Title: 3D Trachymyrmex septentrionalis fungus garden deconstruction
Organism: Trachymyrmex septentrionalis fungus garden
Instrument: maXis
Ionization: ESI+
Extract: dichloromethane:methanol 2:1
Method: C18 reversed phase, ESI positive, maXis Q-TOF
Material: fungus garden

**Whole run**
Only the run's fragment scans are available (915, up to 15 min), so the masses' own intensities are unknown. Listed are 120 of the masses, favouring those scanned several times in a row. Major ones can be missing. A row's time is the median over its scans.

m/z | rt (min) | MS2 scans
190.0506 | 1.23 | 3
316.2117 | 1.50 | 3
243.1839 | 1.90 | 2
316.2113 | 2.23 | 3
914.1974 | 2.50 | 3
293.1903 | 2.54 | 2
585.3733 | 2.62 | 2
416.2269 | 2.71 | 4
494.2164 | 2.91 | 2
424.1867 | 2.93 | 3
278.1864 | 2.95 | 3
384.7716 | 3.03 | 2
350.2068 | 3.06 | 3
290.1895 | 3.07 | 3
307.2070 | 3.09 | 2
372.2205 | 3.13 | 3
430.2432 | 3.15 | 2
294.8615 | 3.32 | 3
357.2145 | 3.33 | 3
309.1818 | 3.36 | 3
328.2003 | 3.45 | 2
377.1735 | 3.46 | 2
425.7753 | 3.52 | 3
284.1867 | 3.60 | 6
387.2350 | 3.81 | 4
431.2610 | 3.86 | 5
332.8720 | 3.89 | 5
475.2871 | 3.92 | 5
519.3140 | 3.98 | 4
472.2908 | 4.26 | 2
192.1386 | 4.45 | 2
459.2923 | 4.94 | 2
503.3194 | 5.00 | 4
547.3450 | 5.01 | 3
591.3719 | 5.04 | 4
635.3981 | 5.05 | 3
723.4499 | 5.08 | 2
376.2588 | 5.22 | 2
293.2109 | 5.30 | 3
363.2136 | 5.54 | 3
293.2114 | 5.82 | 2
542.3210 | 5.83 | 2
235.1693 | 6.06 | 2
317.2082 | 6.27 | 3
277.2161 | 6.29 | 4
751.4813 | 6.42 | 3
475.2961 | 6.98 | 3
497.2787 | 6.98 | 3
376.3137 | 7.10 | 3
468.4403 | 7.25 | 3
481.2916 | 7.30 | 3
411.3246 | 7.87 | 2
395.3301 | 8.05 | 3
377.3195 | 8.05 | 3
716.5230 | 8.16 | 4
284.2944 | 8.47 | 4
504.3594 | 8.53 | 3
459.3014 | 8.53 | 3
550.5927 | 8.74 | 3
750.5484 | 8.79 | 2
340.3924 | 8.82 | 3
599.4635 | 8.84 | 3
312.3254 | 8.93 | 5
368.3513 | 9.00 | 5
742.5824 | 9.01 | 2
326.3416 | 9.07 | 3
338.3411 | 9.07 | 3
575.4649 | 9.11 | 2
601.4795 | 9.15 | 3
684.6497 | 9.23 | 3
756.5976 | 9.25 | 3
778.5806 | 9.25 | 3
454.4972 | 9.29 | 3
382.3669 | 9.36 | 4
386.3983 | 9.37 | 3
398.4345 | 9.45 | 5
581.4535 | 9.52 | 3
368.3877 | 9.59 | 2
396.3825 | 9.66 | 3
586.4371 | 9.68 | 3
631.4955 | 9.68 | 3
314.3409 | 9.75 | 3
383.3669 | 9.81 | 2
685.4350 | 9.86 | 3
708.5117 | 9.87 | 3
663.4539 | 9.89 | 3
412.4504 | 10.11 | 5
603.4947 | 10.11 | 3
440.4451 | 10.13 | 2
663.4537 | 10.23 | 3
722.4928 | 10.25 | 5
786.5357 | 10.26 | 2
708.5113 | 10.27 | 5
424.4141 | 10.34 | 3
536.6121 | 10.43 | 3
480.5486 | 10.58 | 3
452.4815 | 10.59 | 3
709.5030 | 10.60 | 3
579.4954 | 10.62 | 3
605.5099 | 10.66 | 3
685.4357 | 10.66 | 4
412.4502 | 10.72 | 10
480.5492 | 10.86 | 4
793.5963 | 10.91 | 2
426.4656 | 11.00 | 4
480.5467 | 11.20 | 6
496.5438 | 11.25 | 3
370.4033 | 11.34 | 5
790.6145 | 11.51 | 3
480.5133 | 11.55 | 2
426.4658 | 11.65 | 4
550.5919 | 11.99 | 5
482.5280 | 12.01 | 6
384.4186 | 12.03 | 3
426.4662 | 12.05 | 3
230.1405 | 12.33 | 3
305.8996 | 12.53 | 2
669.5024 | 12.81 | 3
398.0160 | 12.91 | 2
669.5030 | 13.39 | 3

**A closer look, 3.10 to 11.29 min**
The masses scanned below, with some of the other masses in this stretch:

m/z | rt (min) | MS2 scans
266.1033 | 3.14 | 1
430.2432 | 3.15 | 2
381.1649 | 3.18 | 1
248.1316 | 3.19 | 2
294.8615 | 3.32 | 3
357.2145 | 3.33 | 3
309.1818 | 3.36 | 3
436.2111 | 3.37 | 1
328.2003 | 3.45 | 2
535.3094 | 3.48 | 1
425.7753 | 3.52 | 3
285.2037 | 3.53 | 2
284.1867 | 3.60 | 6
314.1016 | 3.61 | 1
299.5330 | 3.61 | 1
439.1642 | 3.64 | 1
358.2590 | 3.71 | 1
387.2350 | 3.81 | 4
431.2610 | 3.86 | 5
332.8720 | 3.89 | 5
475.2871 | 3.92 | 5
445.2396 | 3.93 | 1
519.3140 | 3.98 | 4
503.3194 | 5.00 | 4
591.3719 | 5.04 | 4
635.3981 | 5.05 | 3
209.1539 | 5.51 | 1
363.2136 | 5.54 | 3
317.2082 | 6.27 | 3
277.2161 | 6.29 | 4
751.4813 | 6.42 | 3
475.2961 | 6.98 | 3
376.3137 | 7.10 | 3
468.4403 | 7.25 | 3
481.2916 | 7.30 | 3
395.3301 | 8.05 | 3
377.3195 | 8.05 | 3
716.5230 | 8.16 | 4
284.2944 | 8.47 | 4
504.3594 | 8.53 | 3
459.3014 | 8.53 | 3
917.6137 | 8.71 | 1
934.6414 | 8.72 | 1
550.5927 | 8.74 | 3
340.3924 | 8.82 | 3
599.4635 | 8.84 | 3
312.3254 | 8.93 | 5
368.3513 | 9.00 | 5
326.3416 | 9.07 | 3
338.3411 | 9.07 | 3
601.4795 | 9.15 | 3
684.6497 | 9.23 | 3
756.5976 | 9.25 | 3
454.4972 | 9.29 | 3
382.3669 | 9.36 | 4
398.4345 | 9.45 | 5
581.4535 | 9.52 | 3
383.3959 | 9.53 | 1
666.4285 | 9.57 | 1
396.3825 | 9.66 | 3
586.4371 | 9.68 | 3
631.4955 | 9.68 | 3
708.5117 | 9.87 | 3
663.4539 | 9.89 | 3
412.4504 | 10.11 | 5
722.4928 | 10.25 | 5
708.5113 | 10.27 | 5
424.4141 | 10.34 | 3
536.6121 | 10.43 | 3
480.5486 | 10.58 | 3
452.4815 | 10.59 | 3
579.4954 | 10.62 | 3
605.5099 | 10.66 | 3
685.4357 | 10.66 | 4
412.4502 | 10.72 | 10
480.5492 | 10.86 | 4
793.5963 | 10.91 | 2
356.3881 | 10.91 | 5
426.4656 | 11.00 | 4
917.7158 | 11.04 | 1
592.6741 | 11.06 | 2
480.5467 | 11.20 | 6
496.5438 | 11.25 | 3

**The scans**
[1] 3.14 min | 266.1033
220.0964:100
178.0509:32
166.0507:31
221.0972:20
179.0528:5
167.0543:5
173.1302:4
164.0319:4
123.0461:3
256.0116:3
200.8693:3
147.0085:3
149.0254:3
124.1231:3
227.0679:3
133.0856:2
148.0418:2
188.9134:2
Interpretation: C13H16NO5+; most likely C13H15NO5 as [M+H]+. No structure assigned. This scan alone may not settle the call.
Annotated peaks: 166.0507 C8H8NO3+; 178.0509 C9H8NO3+; 220.0964 C12H14NO3+

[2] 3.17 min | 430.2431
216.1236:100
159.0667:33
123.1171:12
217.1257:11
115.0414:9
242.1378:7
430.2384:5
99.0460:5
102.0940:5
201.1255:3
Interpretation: [M+H]+ of C21H35NO8, probably COC(=O)CCC(=O)OCCN1C(C)(C)CC(OC(=O)CCC(=O)OC)CC1(C)C.
Annotated peaks: 123.1171 C9H15+; 159.0667 C7H11O4+ (*CCOC(=O)CCC(=O)OC); 216.1236 C10H18NO4+
Chance of each structure for C21H35NO8 [M+H]+: COC(=O)CCC(=O)OCCN1C(C)(C)CC(OC(=O)CCC(=O)OC)CC1(C)C, p=0.78; none of these, p=0.22

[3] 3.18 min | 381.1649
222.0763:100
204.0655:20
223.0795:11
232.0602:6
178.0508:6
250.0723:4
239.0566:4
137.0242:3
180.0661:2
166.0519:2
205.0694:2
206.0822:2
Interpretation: C18H25N2O7+; most likely C18H24N2O7 as [M+H]+. No structure assigned. Likely class: Carboxylic acids and derivatives.
Annotated peaks: 178.0508 C9H8NO3+; 204.0655 C11H10NO3+; 222.0763 C11H12NO4+; 232.0602 C12H10NO4+

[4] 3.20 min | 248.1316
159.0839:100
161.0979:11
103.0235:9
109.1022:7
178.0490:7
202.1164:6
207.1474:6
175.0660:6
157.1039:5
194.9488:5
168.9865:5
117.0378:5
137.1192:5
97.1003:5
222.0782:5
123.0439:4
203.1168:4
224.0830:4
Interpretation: Tentative composition C11H22NO3S+.
Annotated peaks: 109.1022 C8H13+; 117.0378 C5H9OS+; 123.0439 C7H7O2+; 159.0839 C8H15OS+

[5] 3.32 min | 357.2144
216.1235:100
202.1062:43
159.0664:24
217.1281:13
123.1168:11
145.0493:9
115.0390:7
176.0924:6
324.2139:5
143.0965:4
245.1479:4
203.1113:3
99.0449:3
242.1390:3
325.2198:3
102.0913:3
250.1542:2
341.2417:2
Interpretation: Likely magnesium adduct ion: MgC17H34N2O2Cl+.

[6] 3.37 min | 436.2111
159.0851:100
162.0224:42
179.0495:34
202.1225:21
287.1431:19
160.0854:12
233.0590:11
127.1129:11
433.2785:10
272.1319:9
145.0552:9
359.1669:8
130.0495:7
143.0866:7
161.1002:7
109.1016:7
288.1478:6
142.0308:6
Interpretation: Tentative composition C18H34N3O7S+.
Annotated peaks: 109.1016 C8H13+; 127.1129 C8H15O+; 130.0495 C5H8NO3+; 143.0866 C11H11+; 159.0851 C8H15OS+; 161.1002 C8H17OS+; 162.0224 C5H8NO3S+; 202.1225 C13H16NO+; 272.1319 C13H22NO3S+; 287.1431 C13H23N2O3S+; 359.1669 C16H27N2O5S+

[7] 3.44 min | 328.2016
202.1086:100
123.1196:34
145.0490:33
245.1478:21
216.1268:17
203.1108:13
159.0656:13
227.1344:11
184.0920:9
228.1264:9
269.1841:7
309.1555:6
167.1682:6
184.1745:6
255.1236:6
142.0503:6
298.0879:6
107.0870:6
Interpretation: Tentative composition C19H26N3O2+. Much of the strong signal is not assigned to this ion.

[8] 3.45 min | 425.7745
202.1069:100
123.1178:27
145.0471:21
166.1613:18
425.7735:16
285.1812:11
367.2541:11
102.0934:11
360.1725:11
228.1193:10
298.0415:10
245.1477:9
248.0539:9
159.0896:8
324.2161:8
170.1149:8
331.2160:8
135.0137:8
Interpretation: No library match. Formula: undetermined. By mass alone: 123.1178 C9H15+.

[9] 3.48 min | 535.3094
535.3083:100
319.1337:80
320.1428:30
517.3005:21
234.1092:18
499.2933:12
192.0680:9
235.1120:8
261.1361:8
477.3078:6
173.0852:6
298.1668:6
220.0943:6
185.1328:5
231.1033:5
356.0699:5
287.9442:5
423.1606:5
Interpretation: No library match. Formula: undetermined. Neutral losses: H2O to 517.3005.

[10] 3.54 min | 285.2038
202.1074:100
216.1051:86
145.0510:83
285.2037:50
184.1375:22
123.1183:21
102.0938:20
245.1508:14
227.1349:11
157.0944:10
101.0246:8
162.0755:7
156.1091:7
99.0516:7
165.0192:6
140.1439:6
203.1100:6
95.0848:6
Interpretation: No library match. Formula: undetermined. By mass alone: 140.1439 C9H18N+.

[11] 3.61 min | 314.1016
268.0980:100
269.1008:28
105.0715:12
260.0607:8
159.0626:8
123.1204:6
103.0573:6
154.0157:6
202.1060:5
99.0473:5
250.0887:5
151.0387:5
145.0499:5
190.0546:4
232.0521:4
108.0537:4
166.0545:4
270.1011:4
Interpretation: C17H16NO5+; most likely C17H15NO5 as [M+H]+. No structure assigned. This scan alone may not settle the call.
Annotated peaks: 145.0499 C6H9O4+; 151.0387 C8H7O3+; 250.0887 C16H12NO2+; 268.0980 C16H14NO3+

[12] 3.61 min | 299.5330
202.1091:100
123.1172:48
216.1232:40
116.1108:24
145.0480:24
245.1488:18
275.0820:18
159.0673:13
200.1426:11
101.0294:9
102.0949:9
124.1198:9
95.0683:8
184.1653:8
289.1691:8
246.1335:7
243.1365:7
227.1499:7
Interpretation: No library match. Formula: undetermined.

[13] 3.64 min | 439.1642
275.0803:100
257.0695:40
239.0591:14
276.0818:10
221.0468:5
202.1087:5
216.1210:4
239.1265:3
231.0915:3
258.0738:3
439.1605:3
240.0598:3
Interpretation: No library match. Formula candidates: C19H27N4O6S+ 0.12.

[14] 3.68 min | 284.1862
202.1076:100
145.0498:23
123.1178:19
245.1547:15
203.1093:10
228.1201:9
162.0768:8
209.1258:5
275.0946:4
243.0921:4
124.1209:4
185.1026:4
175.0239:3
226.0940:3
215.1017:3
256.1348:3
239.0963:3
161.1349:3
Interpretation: Tentative composition C15H26NO4+. This scan alone may not settle the call.
Annotated peaks: 123.1178 C9H15+; 145.0498 C6H9O4+; 162.0768 C6H12NO4+; 202.1076 C9H16NO4+

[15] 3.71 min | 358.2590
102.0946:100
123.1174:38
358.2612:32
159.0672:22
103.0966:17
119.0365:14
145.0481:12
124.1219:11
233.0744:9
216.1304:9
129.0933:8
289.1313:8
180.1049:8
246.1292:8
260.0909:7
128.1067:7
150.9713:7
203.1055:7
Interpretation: Tentative composition C19H36NO5+. This scan alone may not settle the call.

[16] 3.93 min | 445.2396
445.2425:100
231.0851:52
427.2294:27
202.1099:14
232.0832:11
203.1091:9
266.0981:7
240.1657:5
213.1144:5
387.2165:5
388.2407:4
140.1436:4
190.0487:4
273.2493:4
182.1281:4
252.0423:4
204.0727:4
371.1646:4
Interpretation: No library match. Formula: undetermined. Neutral losses: H2O to 427.2294. By mass alone: 140.1436 C9H18N+.

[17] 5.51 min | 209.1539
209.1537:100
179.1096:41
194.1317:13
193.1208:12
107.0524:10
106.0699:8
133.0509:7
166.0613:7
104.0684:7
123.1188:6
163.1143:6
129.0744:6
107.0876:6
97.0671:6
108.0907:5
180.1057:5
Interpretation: The ion is C13H21O2+. This scan alone may not settle the call.

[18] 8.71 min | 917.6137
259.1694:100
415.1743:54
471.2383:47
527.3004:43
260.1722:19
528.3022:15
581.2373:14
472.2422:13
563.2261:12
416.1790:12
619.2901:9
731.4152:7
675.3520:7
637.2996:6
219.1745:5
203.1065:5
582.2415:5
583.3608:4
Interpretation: [M+H]+ of C56H84O10, probably CC(C)(C)c1cc(CCC(=O)OCC(CO)(COC(=O)CCc2cc(C(C)(C)C)c(O)c(C(C)(C)C)c2)COC(=O)CCc2cc(C(C)(C)C)c(O)c(C(C)(C)C)c2)cc(C(C)(C)C)c1O.
Annotated peaks: 203.1065 C13H15O2+; 219.1745 C15H23O+ (*Cc1cc(C(C)(C)C)c(O)c(C(C)(C)C)c1); 259.1694 C17H23O2+; 415.1743 C23H27O7+; 471.2383 C27H35O7+; 527.3004 C31H43O7+; 563.2261 C32H35O9+; 581.2373 C32H37O10+; 619.2901 C36H43O9+; 637.2996 C36H45O10+; 675.3520 C40H51O9+; 731.4152 C44H59O9+
Chance of each structure for C56H84O10 [M+H]+: CC(C)(C)c1cc(CCC(=O)OCC(CO)(COC(=O)CCc2cc(C(C)(C)C)c(O)c(C(C)(C)C)c2)COC(=O)CCc2cc(C(C)(C)C)c(O)c(C(C)(C)C)c2)cc(C(C)(C)C)c1O, p=0.73; none of these, p=0.27

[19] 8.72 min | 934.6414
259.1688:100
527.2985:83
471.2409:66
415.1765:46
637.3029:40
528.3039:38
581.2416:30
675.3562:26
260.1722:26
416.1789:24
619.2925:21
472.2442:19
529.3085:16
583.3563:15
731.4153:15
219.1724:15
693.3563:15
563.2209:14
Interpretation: Comes out with scan 18, and together they fit one molecule, C56H84O10, as [M+H]+ there and [M+NH4]+ here. So this ion is probably C56H88NO10+.
Annotated peaks: 259.1688 C17H23O2+; 415.1765 C23H27O7+; 416.1789 C30H24O2+•; 471.2409 C27H35O7+; 581.2416 C32H37O10+; 583.3563 C34H49NO7+•; 637.3029 C36H45O10+

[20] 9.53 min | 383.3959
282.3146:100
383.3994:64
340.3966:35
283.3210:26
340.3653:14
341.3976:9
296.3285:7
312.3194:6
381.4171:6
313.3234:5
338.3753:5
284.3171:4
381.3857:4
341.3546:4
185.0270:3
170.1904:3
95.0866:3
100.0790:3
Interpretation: C24H51N2O+; most likely C24H50N2O as [M+H]+. No structure assigned.
Annotated peaks: 282.3146 C19H40N+; 313.3234 C19H41N2O+; 340.3966 C23H50N+; 383.3994 C24H51N2O+ (precursor)
Chance of each structure for C24H50N2O [M+H]+: CCCCCCCCCCCCCCCCCCNCCCCNC(C)=O, p=0.43; none of these, p=0.57

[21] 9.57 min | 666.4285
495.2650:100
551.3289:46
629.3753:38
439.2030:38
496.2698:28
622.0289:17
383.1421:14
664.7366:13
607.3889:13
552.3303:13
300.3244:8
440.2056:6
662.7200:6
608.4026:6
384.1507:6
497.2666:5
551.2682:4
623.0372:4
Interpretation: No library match. Formula: undetermined.

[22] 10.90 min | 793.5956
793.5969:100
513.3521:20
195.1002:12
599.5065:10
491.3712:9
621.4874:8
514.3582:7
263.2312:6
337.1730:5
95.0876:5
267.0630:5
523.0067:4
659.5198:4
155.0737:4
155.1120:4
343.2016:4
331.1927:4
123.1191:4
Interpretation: Tentative composition C48H82NaO7+. This scan alone may not settle the call.

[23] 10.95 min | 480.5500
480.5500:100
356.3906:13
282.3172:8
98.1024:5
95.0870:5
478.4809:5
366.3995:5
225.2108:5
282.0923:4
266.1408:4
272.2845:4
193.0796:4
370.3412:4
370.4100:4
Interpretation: Tentative composition C33H70N+. This scan alone may not settle the call.

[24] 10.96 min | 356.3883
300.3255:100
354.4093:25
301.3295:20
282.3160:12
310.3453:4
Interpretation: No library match. Formula candidates: C23H50NO+ 0.64. Top candidate: [M+H]+ of C23H49NO. If C23H50NO+: fragment formulas: 300.3255 C19H42NO+, 282.3160 C19H40N+. Neutral losses: C4H8 to 300.3255.

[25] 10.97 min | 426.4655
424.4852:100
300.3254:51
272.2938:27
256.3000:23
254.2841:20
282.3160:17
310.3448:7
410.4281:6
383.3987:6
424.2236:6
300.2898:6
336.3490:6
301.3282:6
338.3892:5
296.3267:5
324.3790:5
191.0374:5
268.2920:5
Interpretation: Tentative composition C28H60NO+. This scan alone may not settle the call.

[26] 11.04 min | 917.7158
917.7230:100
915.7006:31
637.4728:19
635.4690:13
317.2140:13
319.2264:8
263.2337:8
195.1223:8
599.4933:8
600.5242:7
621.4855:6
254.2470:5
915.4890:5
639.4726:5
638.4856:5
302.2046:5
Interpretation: Tentative composition C57H98NaO7+.
Annotated peaks: 195.1223 C8H19O5+; 263.2337 C16H32NaO+; 302.2046 C23H26+•; 317.2140 C20H29O3+; 599.4933 C35H67O7+; 600.5242 C41H69NaO+•; 621.4855 C39H66NaO4+; 917.7230 C57H98NaO7+ (precursor)

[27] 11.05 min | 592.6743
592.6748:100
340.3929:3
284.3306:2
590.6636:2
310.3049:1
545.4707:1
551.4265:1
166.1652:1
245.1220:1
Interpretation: C41H86N+; most likely C41H85N as [M+H]+. No structure assigned.
Annotated peaks: 284.3306 C19H42N+; 340.3929 C23H50N+; 592.6748 C41H86N+ (precursor)
Chance of each structure: N-methyl-N-octadecyldocosan-1-amine, CCCCCCCCCCCCCCCCCCCCCCN(C)CCCCCCCCCCCCCCCCCC as [M+H]+, p=0.50; butyl-methyl-dioctadecylazanium, CCCCCCCCCCCCCCCCCC[N+](C)(CCCC)CCCCCCCCCCCCCCCCCC as [M]+, p=0.04; none of these, p=0.46

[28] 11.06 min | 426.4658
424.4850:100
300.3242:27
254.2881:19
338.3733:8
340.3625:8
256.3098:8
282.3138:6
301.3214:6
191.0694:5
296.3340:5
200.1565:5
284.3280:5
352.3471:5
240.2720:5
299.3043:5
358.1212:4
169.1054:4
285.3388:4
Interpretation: Tentative composition C28H60NO+. This scan alone may not settle the call. Much of the strong signal is not assigned to this ion.

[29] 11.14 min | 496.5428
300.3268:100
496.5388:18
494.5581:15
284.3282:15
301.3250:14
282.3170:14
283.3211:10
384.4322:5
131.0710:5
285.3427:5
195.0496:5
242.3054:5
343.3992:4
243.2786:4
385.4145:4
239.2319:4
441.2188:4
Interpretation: The ion is C33H70NO+. This scan alone may not settle the call.
Annotated peaks: 282.3170 C19H40N+; 300.3268 C19H42NO+

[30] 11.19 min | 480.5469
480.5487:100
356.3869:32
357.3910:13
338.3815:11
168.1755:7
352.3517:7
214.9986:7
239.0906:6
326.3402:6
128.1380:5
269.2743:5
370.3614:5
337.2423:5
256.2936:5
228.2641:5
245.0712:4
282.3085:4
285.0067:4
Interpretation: Tentative composition C33H70N+. This scan alone may not settle the call.

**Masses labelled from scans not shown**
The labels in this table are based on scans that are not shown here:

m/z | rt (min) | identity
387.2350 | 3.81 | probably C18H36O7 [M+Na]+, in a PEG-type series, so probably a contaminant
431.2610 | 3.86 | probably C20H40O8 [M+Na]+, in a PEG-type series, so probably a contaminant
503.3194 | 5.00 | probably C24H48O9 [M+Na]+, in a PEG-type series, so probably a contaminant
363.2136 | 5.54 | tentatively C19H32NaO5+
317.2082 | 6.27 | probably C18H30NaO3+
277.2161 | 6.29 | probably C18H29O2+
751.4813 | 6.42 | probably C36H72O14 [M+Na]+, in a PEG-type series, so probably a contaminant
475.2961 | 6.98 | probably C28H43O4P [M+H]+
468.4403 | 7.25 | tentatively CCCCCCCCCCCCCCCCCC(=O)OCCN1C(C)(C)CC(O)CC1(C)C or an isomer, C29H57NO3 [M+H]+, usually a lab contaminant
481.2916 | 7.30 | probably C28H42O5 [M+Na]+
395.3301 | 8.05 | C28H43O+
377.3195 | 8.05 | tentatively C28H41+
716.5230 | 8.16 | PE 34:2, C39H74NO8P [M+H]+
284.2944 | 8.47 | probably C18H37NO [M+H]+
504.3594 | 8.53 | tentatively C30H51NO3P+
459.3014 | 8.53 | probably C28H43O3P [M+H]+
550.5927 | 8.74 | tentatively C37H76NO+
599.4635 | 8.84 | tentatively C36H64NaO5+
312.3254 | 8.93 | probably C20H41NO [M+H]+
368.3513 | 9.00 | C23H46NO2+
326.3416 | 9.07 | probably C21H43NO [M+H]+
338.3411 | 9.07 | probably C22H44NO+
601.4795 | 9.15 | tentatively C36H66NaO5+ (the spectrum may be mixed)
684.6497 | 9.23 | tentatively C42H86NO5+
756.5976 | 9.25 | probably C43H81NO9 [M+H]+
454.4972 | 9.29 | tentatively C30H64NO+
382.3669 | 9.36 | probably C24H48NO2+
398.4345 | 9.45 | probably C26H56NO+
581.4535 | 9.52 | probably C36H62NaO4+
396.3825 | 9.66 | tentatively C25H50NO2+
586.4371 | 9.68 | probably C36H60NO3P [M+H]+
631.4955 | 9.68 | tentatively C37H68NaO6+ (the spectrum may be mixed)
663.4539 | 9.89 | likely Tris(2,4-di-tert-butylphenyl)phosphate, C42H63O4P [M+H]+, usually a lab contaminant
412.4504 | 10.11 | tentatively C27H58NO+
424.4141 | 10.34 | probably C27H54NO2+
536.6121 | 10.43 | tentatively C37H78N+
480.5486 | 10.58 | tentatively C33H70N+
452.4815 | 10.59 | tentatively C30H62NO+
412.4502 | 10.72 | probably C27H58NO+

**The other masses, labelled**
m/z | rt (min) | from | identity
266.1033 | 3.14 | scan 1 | probably C13H15NO5 [M+H]+
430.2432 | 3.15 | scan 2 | likely COC(=O)CCC(=O)OCCN1C(C)(C)CC(OC(=O)CCC(=O)OC)CC1(C)C, C21H35NO8 [M+H]+, usually a lab contaminant
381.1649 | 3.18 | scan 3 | probably C18H24N2O7 [M+H]+
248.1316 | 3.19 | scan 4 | tentatively C11H22NO3S+
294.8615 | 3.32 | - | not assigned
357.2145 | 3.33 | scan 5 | probably a magnesium adduct ion
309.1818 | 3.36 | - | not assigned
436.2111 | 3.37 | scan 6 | tentatively C18H34N3O7S+
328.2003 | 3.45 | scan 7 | tentatively C19H26N3O2+ (the spectrum may be mixed)
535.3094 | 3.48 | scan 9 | not assigned
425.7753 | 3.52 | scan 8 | not assigned
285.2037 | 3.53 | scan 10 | not assigned
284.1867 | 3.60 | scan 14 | tentatively C15H26NO4+
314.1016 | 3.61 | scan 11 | probably C17H15NO5 [M+H]+
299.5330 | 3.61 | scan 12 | not assigned
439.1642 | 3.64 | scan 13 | not assigned
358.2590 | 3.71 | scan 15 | tentatively C19H36NO5+
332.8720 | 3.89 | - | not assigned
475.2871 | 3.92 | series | probably a PEG-type polymer or detergent, in a series with steps of C2H4O
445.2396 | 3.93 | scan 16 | not assigned
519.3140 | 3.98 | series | probably a PEG-type polymer or detergent, in a series with steps of C2H4O
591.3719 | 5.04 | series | probably a PEG-type polymer or detergent, in a series with steps of C2H4O
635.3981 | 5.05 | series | probably a PEG-type polymer or detergent, in a series with steps of C2H4O
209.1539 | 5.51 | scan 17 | probably C13H21O2+
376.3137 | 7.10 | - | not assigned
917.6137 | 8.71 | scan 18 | likely CC(C)(C)c1cc(CCC(=O)OCC(CO)(COC(=O)CCc2cc(C(C)(C)C)c(O)c(C(C)(C)C)c2)COC(=O)CCc2cc(C(C)(C)C)c(O)c(C(C)(C)C)c2)cc(C(C)(C)C)c1O, C56H84O10 [M+H]+, usually a lab contaminant
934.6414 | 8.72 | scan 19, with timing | probably [M+NH4]+ of the molecule that gives 917.6137 (C56H84O10), usually a lab contaminant
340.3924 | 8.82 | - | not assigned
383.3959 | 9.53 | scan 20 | probably C24H50N2O [M+H]+
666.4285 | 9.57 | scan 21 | not assigned
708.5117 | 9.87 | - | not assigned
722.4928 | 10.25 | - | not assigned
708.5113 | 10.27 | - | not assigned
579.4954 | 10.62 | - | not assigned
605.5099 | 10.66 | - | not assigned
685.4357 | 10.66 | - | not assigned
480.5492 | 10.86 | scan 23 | tentatively C33H70N+
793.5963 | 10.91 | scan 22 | tentatively C48H82NaO7+
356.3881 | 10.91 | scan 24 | not assigned
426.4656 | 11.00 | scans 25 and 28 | tentatively C28H60NO+
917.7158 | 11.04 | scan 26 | tentatively C57H98NaO7+
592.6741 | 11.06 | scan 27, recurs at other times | probably C41H85N [M+H]+ (perhaps background, or a peak's tail)
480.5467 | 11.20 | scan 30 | tentatively C33H70N+
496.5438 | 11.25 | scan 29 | probably C33H70NO+

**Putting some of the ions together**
- At 8.71 min, 2 masses probably come from one molecule, likely CC(C)(C)c1cc(CCC(=O)OCC(CO)(COC(=O)CCc2cc(C(C)(C)C)c(O)c(C(C)(C)C)c2)COC(=O)CCc2cc(C(C)(C)C)c(O)c(C(C)(C)C)c2)cc(C(C)(C)C)c1O (C56H84O10), usually a lab contaminant: 917.6137 [M+H]+ and 934.6414 [M+NH4]+.